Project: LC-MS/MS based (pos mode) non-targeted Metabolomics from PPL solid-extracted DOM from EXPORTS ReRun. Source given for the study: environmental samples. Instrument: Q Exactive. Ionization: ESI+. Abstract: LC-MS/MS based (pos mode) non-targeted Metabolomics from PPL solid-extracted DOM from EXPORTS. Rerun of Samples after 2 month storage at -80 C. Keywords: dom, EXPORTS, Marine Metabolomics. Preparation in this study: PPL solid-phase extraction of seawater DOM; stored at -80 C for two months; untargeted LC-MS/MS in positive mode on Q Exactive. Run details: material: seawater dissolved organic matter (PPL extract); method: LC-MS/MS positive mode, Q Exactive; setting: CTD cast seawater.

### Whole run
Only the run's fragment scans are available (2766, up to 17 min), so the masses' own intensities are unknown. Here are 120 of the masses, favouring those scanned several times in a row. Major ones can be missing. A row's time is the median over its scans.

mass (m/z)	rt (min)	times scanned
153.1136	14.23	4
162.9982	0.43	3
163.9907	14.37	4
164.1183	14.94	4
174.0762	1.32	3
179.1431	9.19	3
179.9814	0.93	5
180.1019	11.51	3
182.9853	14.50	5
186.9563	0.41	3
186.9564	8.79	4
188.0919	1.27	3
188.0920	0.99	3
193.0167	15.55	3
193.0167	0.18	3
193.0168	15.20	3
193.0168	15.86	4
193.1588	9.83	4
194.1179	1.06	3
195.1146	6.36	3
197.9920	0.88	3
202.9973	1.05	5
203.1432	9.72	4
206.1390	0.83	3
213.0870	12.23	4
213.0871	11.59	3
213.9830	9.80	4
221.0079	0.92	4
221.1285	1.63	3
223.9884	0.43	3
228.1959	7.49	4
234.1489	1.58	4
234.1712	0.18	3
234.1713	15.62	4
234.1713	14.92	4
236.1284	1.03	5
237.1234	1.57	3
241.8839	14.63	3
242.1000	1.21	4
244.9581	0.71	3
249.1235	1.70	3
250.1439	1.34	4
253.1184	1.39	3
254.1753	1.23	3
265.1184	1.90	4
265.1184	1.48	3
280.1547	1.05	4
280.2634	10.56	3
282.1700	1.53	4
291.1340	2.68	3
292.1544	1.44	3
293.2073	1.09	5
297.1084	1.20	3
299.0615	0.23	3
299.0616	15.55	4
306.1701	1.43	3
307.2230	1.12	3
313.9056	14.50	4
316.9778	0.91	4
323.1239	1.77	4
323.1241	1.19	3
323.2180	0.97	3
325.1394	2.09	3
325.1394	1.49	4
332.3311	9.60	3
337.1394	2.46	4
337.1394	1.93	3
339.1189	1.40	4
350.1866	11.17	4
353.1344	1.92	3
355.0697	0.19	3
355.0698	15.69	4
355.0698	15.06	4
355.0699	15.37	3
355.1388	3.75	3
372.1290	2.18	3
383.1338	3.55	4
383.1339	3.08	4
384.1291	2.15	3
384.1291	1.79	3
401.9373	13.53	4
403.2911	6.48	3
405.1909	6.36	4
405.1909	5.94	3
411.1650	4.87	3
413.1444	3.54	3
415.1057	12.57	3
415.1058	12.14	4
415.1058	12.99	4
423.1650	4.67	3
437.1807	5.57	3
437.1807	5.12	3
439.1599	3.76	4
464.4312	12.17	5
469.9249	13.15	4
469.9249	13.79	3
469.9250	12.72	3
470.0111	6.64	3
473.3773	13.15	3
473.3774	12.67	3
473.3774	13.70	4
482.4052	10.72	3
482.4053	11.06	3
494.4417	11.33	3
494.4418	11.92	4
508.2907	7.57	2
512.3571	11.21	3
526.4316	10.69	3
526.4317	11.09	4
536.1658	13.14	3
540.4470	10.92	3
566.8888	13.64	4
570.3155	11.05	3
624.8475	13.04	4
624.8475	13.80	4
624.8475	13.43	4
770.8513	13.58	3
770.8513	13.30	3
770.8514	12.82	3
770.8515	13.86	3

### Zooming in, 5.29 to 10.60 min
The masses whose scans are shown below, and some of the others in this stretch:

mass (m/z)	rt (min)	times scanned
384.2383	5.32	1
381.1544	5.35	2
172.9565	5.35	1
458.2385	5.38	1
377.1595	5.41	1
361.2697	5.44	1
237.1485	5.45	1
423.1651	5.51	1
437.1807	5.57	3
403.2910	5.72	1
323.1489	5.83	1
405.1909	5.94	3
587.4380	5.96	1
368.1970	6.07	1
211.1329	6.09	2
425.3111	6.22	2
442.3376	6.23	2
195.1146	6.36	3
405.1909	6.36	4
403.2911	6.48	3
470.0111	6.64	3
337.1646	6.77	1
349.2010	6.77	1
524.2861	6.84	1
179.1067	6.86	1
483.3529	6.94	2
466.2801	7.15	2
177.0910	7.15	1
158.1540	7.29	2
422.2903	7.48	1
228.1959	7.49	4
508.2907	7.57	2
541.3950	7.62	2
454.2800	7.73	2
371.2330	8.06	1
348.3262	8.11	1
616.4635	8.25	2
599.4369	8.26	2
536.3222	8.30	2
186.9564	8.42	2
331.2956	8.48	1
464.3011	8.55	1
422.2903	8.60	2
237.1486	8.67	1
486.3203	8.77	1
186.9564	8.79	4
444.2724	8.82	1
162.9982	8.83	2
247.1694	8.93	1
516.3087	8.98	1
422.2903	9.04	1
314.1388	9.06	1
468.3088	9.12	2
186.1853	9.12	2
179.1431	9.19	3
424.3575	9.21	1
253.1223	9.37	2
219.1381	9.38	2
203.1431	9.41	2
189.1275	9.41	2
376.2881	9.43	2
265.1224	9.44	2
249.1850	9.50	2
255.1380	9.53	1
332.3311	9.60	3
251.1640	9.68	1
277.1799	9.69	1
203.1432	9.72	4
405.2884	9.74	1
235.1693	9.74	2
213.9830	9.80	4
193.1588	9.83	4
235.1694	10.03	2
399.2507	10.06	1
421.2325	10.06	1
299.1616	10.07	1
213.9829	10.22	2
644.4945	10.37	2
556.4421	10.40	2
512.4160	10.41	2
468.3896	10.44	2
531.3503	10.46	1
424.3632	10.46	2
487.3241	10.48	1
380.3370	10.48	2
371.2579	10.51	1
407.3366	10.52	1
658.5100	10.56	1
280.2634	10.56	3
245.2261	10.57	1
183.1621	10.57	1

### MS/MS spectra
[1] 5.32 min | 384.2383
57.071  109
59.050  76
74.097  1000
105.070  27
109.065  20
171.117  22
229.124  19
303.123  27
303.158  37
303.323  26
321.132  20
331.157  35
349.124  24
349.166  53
Best ion formula, uncertain: C20H34NO6+.
Fragment ions:
57.071 C4H9+
59.050 C3H7O+
74.097 C4H12N+

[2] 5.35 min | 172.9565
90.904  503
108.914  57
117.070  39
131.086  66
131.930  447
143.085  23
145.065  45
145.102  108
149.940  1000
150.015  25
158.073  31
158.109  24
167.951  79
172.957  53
Reads as inorganic or metal-containing ion.

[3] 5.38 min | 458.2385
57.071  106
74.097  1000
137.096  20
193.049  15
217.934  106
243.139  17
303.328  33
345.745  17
Best ion formula, uncertain: C22H36NO9+. Another ion of the same compound would help confirm this.
Fragment ions:
57.071 C4H9+
74.097 C4H12N+

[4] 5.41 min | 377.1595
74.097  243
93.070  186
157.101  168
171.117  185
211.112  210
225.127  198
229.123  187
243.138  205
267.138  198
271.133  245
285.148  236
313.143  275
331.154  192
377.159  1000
The ion is C20H25O7+.
Fragment ions:
93.070 C7H9+
157.101 C12H13+
171.117 C13H15+
211.112 C15H15O+ loss of C5H10O6
225.127 C16H17O+ loss of C4H8O6
229.123 C15H17O2+ loss of C5H8O5
243.138 C16H19O2+ loss of C4H6O5
267.138 C18H19O2+ loss of C2H6O5
271.133 C17H19O3+ loss of C3H6O4
377.159 C20H25O7+ (precursor)

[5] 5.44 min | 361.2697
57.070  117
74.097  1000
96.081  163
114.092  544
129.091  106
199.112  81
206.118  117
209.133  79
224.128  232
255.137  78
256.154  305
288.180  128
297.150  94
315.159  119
Fragments with one fitting formula: 114.092 C6H12NO+, 96.081 C6H10N+, 74.097 C4H12N+, 57.070 C4H9+. No formula scored well. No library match.

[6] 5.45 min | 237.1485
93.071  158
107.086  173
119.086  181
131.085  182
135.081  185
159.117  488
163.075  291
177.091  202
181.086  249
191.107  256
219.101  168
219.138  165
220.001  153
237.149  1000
C14H21O3+; most likely C14H20O3 as [M+H]+. No structure assigned.
Fragment ions:
93.071 C7H9+ loss of C7H12O3
107.086 C8H11+ loss of C6H10O3
119.086 C9H11+ loss of C5H10O3
131.085 C10H11+ loss of C4H10O3
135.081 C9H11O+ loss of C5H10O2
159.117 C12H15+ loss of C2H6O3
163.075 C10H11O2+ loss of C4H10O
177.091 C11H13O2+ loss of C3H8O
181.086 C10H13O3+ loss of C4H8
191.107 C12H15O2+ loss of C2H6O
219.138 C14H19O2+ loss of H2O
237.149 C14H21O3+ (precursor)

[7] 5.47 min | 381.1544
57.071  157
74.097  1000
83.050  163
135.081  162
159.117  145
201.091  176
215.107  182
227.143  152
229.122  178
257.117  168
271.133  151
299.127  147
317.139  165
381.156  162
C19H25O8+; most likely C19H24O8 as [M+H]+. No structure assigned.
Fragment ions:
57.071 C4H9+
83.050 C5H7O+
135.081 C9H11O+
159.117 C12H15+
201.091 C13H13O2+ loss of C6H12O6
215.107 C14H15O2+ loss of C5H10O6
317.139 C18H21O5+ loss of CH2O2 + H2O
381.156 C19H25O8+ (precursor)

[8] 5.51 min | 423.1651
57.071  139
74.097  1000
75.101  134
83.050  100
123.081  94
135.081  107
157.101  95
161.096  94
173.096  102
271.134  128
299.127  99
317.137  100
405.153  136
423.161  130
Best ion formula, uncertain: C21H27O9+. This scan alone may not settle the call. Some main peaks are unassigned, so the spectrum may be mixed.

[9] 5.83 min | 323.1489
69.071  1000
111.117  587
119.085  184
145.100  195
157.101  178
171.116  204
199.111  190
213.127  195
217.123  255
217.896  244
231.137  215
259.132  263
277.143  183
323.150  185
The ion is C17H23O6+.
Fragment ions:
69.071 C5H9+
111.117 C8H15+
119.085 C9H11+
217.123 C14H17O2+ loss of C3H6O4
323.150 C17H23O6+ (precursor)

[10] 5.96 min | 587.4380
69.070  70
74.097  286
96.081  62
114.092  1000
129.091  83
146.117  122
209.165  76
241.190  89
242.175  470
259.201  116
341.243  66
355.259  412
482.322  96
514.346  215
C30H59N4O7+; most likely C30H55N3O7 as [M+NH4]+. No structure assigned.
Fragment ions:
69.070 C5H9+
74.097 C4H12N+
96.081 C6H10N+
114.092 C6H12NO+
129.091 C7H13O2+
146.117 C7H16NO2+
209.165 C12H21N2O+
242.175 C13H24NO3+
355.259 C19H35N2O4+

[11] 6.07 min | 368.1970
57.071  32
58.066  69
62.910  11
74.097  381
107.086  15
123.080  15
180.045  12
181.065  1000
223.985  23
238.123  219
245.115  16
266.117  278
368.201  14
Best ion formula, uncertain: C21H26N3O3+.
Fragment ions:
58.066 C3H8N+
74.097 C4H12N+
181.065 C13H9O+ loss of C8H17N3O2
238.123 C16H16NO+ loss of C5H10N2O2
266.117 C17H16NO2+ loss of C4H10N2O
368.201 C21H26N3O3+ (precursor)

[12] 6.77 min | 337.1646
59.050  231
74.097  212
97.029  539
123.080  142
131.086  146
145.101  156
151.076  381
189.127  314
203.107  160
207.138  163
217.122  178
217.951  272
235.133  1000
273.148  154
The ion is C18H25O6+.
Fragment ions:
59.050 C3H7O+
97.029 C5H5O2+
123.080 C8H11O+
131.086 C10H11+
145.101 C11H13+ loss of C7H12O6
151.076 C9H11O2+ loss of C9H14O4
189.127 C13H17O+ loss of C5H8O5
203.107 C13H15O2+ loss of C5H10O4
207.138 C13H19O2+ loss of C5H6O4
217.122 C14H17O2+ loss of C4H8O4
235.133 C14H19O3+ loss of C4H6O3

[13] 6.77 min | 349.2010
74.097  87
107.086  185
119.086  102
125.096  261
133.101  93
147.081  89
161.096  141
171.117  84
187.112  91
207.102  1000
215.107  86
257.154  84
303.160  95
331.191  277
The ion is C20H29O5+.
Fragment ions:
107.086 C8H11+
119.086 C9H11+
125.096 C8H13O+
133.101 C10H13+
147.081 C10H11O+
161.096 C11H13O+ loss of C9H16O4
171.117 C13H15+ loss of C7H14O5
187.112 C13H15O+ loss of C7H14O4
207.102 C12H15O3+ loss of C8H14O2
215.107 C14H15O2+ loss of C6H14O3
257.154 C17H21O2+ loss of C3H8O3
303.160 C18H23O4+ loss of C2H6O
331.191 C20H27O4+ loss of H2O

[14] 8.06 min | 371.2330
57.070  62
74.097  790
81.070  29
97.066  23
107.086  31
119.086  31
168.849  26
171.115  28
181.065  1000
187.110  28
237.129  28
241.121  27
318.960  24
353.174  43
Best ion formula, uncertain: C22H31N2O3+.
Fragment ions:
57.070 C4H9+
74.097 C4H12N+
181.065 C13H9O+ loss of C9H22N2O2

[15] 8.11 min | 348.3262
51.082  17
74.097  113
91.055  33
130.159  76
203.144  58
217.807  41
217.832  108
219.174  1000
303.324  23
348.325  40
The ion is C23H42NO+.
Fragment ions:
74.097 C4H12N+
130.159 C8H20N+
219.174 C15H23O+ loss of C8H19N
348.325 C23H42NO+ (precursor)

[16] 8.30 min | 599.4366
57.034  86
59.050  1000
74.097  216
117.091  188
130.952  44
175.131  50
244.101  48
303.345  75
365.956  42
Likely PPG (10), CC(O)COC(C)COC(C)COC(C)COC(C)COC(C)COC(C)COC(C)COC(C)COC(C)CO or a close isomer (C30H62O11, [M+H]+). Class: Organooxygen compounds.
Fragment ions:
57.034 C3H5O+
59.050 C3H7O+
117.091 C6H13O2+
Structure candidates for C30H62O11 [M+H]+, most likely first:
PPG (10), CC(O)COC(C)COC(C)COC(C)COC(C)COC(C)COC(C)COC(C)COC(C)COC(C)CO 0.45
CC(O)COC(C)COC(C)COC(C)COC(C)COCC(C)OCC(C)OCC(C)OCC(C)OCC(C)O 0.11
none of these 0.44

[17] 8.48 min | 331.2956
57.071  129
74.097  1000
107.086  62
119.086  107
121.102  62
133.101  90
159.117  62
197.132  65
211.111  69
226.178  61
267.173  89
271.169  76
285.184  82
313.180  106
The ion is C18H39N2O3+. Another ion of the same compound would help confirm this.
Fragment ions:
57.071 C4H9+
74.097 C4H12N+
107.086 C8H11+
119.086 C9H11+
121.102 C9H13+
133.101 C10H13+
159.117 C12H15+

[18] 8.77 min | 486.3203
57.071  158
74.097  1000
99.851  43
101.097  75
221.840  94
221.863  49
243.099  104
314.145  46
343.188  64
Fragments with one fitting formula: 101.097 C6H13O+, 74.097 C4H12N+. No formula scored well. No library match.

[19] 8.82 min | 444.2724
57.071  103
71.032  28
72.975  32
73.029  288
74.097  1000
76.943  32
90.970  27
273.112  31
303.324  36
Best ion formula, uncertain: C24H39NNaO5+. Another ion of the same compound would help confirm this.
Fragment ions:
57.071 C4H9+
73.029 C3H5O2+
74.097 C4H12N+

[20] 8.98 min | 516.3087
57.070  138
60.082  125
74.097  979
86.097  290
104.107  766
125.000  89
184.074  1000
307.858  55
Level 3: LPC 18:4 | C26H46NO7P | [M+H]+.
Fragment ions:
57.070 C4H9+
60.082 C3H10N+
74.097 C4H12N+
86.097 C5H12N+
104.107 C5H14NO+
125.000 C2H6O4P+
184.074 C5H15NO4P+

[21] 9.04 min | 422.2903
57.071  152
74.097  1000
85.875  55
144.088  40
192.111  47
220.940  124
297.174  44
Best ion formula, uncertain: C24H40NO5+. This scan alone may not settle the call.
Fragment ions:
57.071 C4H9+
74.097 C4H12N+

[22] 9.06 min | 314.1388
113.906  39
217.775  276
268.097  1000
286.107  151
C18H19NO4, seen as [M+H]+; assigned to Coumarin 314, CCOC(=O)c1cc2cc3c4c(c2oc1=O)CCCN4CCC3.
Fragment ions:
268.097 C16H14NO3+ loss of C2H6O
286.107 C16H16NO4+ loss of C2H4
Structure candidates for C18H19NO4 [M+H]+, most likely first:
Coumarin 314, CCOC(=O)c1cc2cc3c4c(c2oc1=O)CCCN4CCC3 0.98
none of these 0.02

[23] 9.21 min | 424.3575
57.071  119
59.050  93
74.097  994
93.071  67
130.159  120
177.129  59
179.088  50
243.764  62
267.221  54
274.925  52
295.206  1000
The ion is C29H46NO+.
Fragment ions:
57.071 C4H9+
59.050 C3H7O+
74.097 C4H12N+
93.071 C7H9+
130.159 C8H20N+
295.206 C21H27O+ loss of C8H19N
Structure candidates for C29H45NO [M+H]+, most likely first:
CC(C)(C)c1cc(C(c2ccccc2)N(C(C)(C)C)C(C)(C)C)c(O)c(C(C)(C)C)c1 (in silico) 0.08
2,6-ditert-butyl-4-[(dibutylamino)-phenylmethyl]phenol, CCCCN(CCCC)C(c1ccccc1)c1cc(C(C)(C)C)c(O)c(C(C)(C)C)c1 0.06
none of these 0.86

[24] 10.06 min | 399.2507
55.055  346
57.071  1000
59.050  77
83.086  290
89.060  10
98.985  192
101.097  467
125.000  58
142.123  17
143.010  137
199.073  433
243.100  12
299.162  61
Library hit: Tri(butoxyethyl)phosphate; C18H39O7P; [M+H]+; CCCCOCCOP(=O)(OCCOCCCC)OCCOCCCC.
Fragment ions:
55.055 C4H7+
57.071 C4H9+
59.050 C3H7O+
83.086 C6H11+
89.060 C4H9O2+
98.985 H4O4P+
101.097 C6H13O+
125.000 C2H6O4P+
143.010 C2H8O5P+
199.073 C6H16O5P+
243.100 C8H20O6P+ loss of C10H20O
299.162 C12H28O6P+ loss of C6H12O

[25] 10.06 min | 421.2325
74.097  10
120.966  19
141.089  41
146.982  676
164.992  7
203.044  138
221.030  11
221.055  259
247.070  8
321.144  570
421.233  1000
Elutes with scan 24, and the two masses fit one molecule, C18H39O7P, as [M+H]+ there and [M+Na]+ here. The ion is then C18H39NaO7P+.
Fragment ions:
141.089 C6H14NaO2+
146.982 C2H5NaO4P+
203.044 C6H13NaO4P+
221.055 C6H15NaO5P+
321.144 C12H27NaO6P+ loss of C6H12O
421.233 C18H39NaO7P+ (precursor)
Structure candidates for C18H39O7P [M+Na]+, most likely first:
Tri(butoxyethyl)phosphate, CCCCOCCOP(=O)(OCCOCCCC)OCCOCCCC 0.17
none of these 0.83

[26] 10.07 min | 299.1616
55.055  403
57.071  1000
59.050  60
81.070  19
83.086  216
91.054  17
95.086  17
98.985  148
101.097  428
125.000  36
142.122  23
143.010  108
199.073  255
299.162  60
Bis(2-butoxyethyl) hydrogen phosphate, C12H27O6P, [M+H]+, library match (level 2). SMILES CCCCOCCOP(=O)(O)OCCOCCCC Regioisomers cannot be ruled out by MS2.
Fragment ions:
55.055 C4H7+
57.071 C4H9+ (piece *CCCC)
59.050 C3H7O+
83.086 C6H11+
98.985 H4O4P+
101.097 C6H13O+ (piece *CCOCCCC)
143.010 C2H8O5P+ loss of C10H20O
199.073 C6H16O5P+ (piece *OP(=O)(O)OCCOCCCC)
299.162 C12H28O6P+ (precursor)

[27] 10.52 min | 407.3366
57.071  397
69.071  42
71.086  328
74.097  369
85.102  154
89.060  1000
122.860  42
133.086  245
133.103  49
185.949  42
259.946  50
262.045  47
Likely Laureth-5, CCCCCCCCCCCCOCCOCCOCCOCCOCCO or a close isomer (C22H46O6, [M+H]+).
Fragment ions:
57.071 C4H9+
69.071 C5H9+
71.086 C5H11+
85.102 C6H13+

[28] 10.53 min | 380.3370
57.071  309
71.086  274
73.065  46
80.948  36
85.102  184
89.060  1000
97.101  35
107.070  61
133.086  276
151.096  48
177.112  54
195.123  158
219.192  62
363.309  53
Likely 3,6,9,12-Tetraoxatetracosan-1-ol, CCCCCCCCCCCCOCCOCCOCCOCCO or a close isomer (C20H42O5, [M+NH4]+). Class: Organooxygen compounds.
Fragment ions:
57.071 C4H9+
71.086 C5H11+
73.065 C4H9O+
85.102 C6H13+
107.070 C4H11O3+
151.096 C6H15O4+
195.123 C8H19O5+ loss of C12H27N

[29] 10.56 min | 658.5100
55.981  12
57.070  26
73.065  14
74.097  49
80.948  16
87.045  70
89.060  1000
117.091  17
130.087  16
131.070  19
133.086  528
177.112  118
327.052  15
C33H72NO11+; most likely C33H68O11 as [M+NH4]+. No structure assigned.
Fragment ions:
87.045 C4H7O2+
89.060 C4H9O2+
133.086 C6H13O3+
177.112 C8H17O4+
Structure candidates for C33H68O11 [M+NH4]+, most likely first:
C13-Alcohol-10-ethoxylate, CCCCCCCCCCCCCOCCOCCOCCOCCOCCOCCOCCOCCOCCOCCO 0.23
CCCCCCCCCCCC(C)OCCOCCOCCOCCOCCOCCOCCOCCOCCOCCO 0.20
CC(C)CCCCCCCCCCOCCOCCOCCOCCOCCOCCOCCOCCOCCOCCO 0.05
none of these 0.52

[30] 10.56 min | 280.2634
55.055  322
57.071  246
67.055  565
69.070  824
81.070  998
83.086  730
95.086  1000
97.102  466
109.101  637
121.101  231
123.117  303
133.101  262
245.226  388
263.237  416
A weak lead: FA 18:2 amide, C18H33NO, [M+H]+.
Fragment ions:
55.055 C4H7+
57.071 C4H9+
67.055 C5H7+
69.070 C5H9+
81.070 C6H9+ loss of C12H25NO
83.086 C6H11+ loss of C12H23NO
95.086 C7H11+ loss of C11H23NO
97.102 C7H13+ loss of C11H21NO
109.101 C8H13+ loss of C10H21NO
121.101 C9H13+ loss of C9H21NO
123.117 C9H15+ loss of C9H19NO
133.101 C10H13+

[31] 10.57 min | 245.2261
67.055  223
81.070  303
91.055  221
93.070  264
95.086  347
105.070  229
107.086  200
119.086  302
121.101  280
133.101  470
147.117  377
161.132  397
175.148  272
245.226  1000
The ion is C18H29+.
Fragment ions:
67.055 C5H7+ loss of C13H22
81.070 C6H9+ loss of C12H20
91.055 C7H7+ loss of C11H22
93.070 C7H9+ loss of C11H20
95.086 C7H11+ loss of C11H18
105.070 C8H9+ loss of C10H20
107.086 C8H11+ loss of C10H18
119.086 C9H11+ loss of C9H18
121.101 C9H13+ loss of C9H16
133.101 C10H13+ loss of C8H16
147.117 C11H15+ loss of C7H14
161.132 C12H17+ loss of C6H12
175.148 C13H19+ loss of C5H10
245.226 C18H29+ (precursor)

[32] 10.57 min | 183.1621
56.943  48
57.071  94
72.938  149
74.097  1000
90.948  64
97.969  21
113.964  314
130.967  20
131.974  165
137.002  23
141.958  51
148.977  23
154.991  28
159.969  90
Fragments with one fitting formula: 74.097 C4H12N+. No formula scored well. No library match.

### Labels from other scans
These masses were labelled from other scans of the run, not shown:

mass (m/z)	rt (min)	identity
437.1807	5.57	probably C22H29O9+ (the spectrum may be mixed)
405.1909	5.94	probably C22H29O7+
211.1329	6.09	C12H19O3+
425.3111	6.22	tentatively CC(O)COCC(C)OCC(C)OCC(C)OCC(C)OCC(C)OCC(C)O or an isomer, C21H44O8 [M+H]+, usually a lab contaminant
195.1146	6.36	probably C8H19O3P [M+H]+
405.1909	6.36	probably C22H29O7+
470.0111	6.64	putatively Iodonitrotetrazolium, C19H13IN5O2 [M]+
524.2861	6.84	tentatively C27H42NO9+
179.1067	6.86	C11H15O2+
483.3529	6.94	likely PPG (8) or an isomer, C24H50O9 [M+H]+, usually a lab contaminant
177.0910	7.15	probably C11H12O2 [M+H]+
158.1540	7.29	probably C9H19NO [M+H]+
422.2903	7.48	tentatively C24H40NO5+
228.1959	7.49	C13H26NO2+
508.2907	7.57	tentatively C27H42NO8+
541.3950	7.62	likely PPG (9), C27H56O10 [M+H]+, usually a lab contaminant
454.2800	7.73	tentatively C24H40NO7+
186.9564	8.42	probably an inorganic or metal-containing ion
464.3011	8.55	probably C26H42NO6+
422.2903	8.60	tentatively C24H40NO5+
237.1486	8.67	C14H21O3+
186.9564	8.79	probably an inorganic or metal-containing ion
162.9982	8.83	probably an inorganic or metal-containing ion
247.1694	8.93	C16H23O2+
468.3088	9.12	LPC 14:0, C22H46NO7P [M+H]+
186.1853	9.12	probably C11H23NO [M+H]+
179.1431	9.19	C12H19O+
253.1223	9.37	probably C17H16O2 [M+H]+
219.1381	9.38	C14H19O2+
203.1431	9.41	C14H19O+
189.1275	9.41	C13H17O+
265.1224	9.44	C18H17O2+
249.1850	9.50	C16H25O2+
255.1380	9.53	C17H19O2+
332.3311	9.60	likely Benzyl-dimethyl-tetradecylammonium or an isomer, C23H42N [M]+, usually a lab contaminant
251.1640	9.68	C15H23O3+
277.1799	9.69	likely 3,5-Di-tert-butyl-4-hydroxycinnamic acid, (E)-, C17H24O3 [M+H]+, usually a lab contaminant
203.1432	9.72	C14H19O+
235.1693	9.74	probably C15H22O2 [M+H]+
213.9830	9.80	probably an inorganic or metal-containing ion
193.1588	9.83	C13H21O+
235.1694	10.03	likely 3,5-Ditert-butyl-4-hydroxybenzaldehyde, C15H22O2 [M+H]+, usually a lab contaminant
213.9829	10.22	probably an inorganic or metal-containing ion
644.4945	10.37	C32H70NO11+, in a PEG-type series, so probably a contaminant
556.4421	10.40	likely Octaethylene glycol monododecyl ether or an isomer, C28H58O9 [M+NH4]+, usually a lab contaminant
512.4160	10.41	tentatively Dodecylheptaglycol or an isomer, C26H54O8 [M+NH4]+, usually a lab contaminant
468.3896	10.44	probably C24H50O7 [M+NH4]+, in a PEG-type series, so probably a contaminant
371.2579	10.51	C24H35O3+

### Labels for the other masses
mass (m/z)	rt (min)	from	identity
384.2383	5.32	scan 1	tentatively C20H34NO6+
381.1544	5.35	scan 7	probably C19H24O8 [M+H]+
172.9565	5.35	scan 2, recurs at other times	probably an inorganic or metal-containing ion (perhaps background, or a peak's tail)
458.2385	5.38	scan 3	tentatively C22H36NO9+
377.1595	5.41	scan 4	C20H25O7+
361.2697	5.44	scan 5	no label
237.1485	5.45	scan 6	probably C14H20O3 [M+H]+
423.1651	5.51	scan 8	tentatively C21H27O9+ (the spectrum may be mixed)
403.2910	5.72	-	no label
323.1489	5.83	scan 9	C17H23O6+
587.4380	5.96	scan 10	probably C30H55N3O7 [M+NH4]+
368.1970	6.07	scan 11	tentatively C21H26N3O3+
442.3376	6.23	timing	probably [M+NH4]+ of the molecule that gives 425.3111 (tentatively CC(O)COCC(C)OCC(C)OCC(C)OCC(C)OCC(C)OCC(C)O or an isomer), usually a lab contaminant
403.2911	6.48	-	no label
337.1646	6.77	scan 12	C18H25O6+
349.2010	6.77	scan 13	C20H29O5+
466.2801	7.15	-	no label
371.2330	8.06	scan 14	tentatively C22H31N2O3+
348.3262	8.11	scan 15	C23H42NO+
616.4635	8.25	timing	probably [M+NH4]+ of the molecule that gives 599.4369 (likely PPG (10) or an isomer), usually a lab contaminant
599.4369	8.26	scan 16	likely PPG (10) or an isomer, C30H62O11 [M+H]+, usually a lab contaminant
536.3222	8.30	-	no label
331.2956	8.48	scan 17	probably C18H39N2O3+
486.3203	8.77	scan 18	no label
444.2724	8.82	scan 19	tentatively C24H39NNaO5+
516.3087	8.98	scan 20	LPC 18:4, C26H46NO7P [M+H]+
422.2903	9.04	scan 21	tentatively C24H40NO5+
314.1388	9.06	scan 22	Coumarin 314, C18H19NO4 [M+H]+, usually a lab contaminant
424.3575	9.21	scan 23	C29H46NO+
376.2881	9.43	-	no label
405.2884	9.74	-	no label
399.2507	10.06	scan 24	putatively Tri(butoxyethyl)phosphate, C18H39O7P [M+H]+, usually a lab contaminant
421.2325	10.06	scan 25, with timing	probably [M+Na]+ of the molecule that gives 399.2507 (putatively Tri(butoxyethyl)phosphate), usually a lab contaminant
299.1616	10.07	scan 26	putatively Bis(2-butoxyethyl) hydrogen phosphate, C12H27O6P [M+H]+, usually a lab contaminant
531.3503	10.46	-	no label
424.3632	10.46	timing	probably [M+NH4]+ of the molecule that gives 407.3366 (likely Laureth-5 or an isomer), usually a lab contaminant
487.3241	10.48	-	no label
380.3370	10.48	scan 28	likely 3,6,9,12-Tetraoxatetracosan-1-ol or an isomer, C20H42O5 [M+NH4]+, usually a lab contaminant
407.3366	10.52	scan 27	likely Laureth-5 or an isomer, C22H46O6 [M+H]+, usually a lab contaminant
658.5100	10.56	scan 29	probably C33H68O11 [M+NH4]+
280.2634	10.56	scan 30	tentatively FA 18:2 amide, C18H33NO [M+H]+
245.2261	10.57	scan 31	C18H29+
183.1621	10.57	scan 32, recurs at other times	no label (perhaps background, or a peak's tail)

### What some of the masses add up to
- At 6.22 min, 2 masses probably come from one molecule, tentatively CC(O)COCC(C)OCC(C)OCC(C)OCC(C)OCC(C)OCC(C)O or an isomer (C21H44O8), usually a lab contaminant: 425.3111 [M+H]+ and 442.3376 [M+NH4]+.
- At 8.26 min, 2 masses probably come from one molecule, likely PPG (10) or an isomer (C30H62O11), usually a lab contaminant: 599.4369 [M+H]+ and 616.4635 [M+NH4]+.
- At 10.06 min, 2 masses probably come from one molecule, putatively Tri(butoxyethyl)phosphate (C18H39O7P), usually a lab contaminant: 399.2507 [M+H]+ and 421.2325 [M+Na]+.
- At 10.52 min, 2 masses probably come from one molecule, likely Laureth-5 or an isomer (C22H46O6), usually a lab contaminant: 407.3366 [M+H]+ and 424.3632 [M+NH4]+.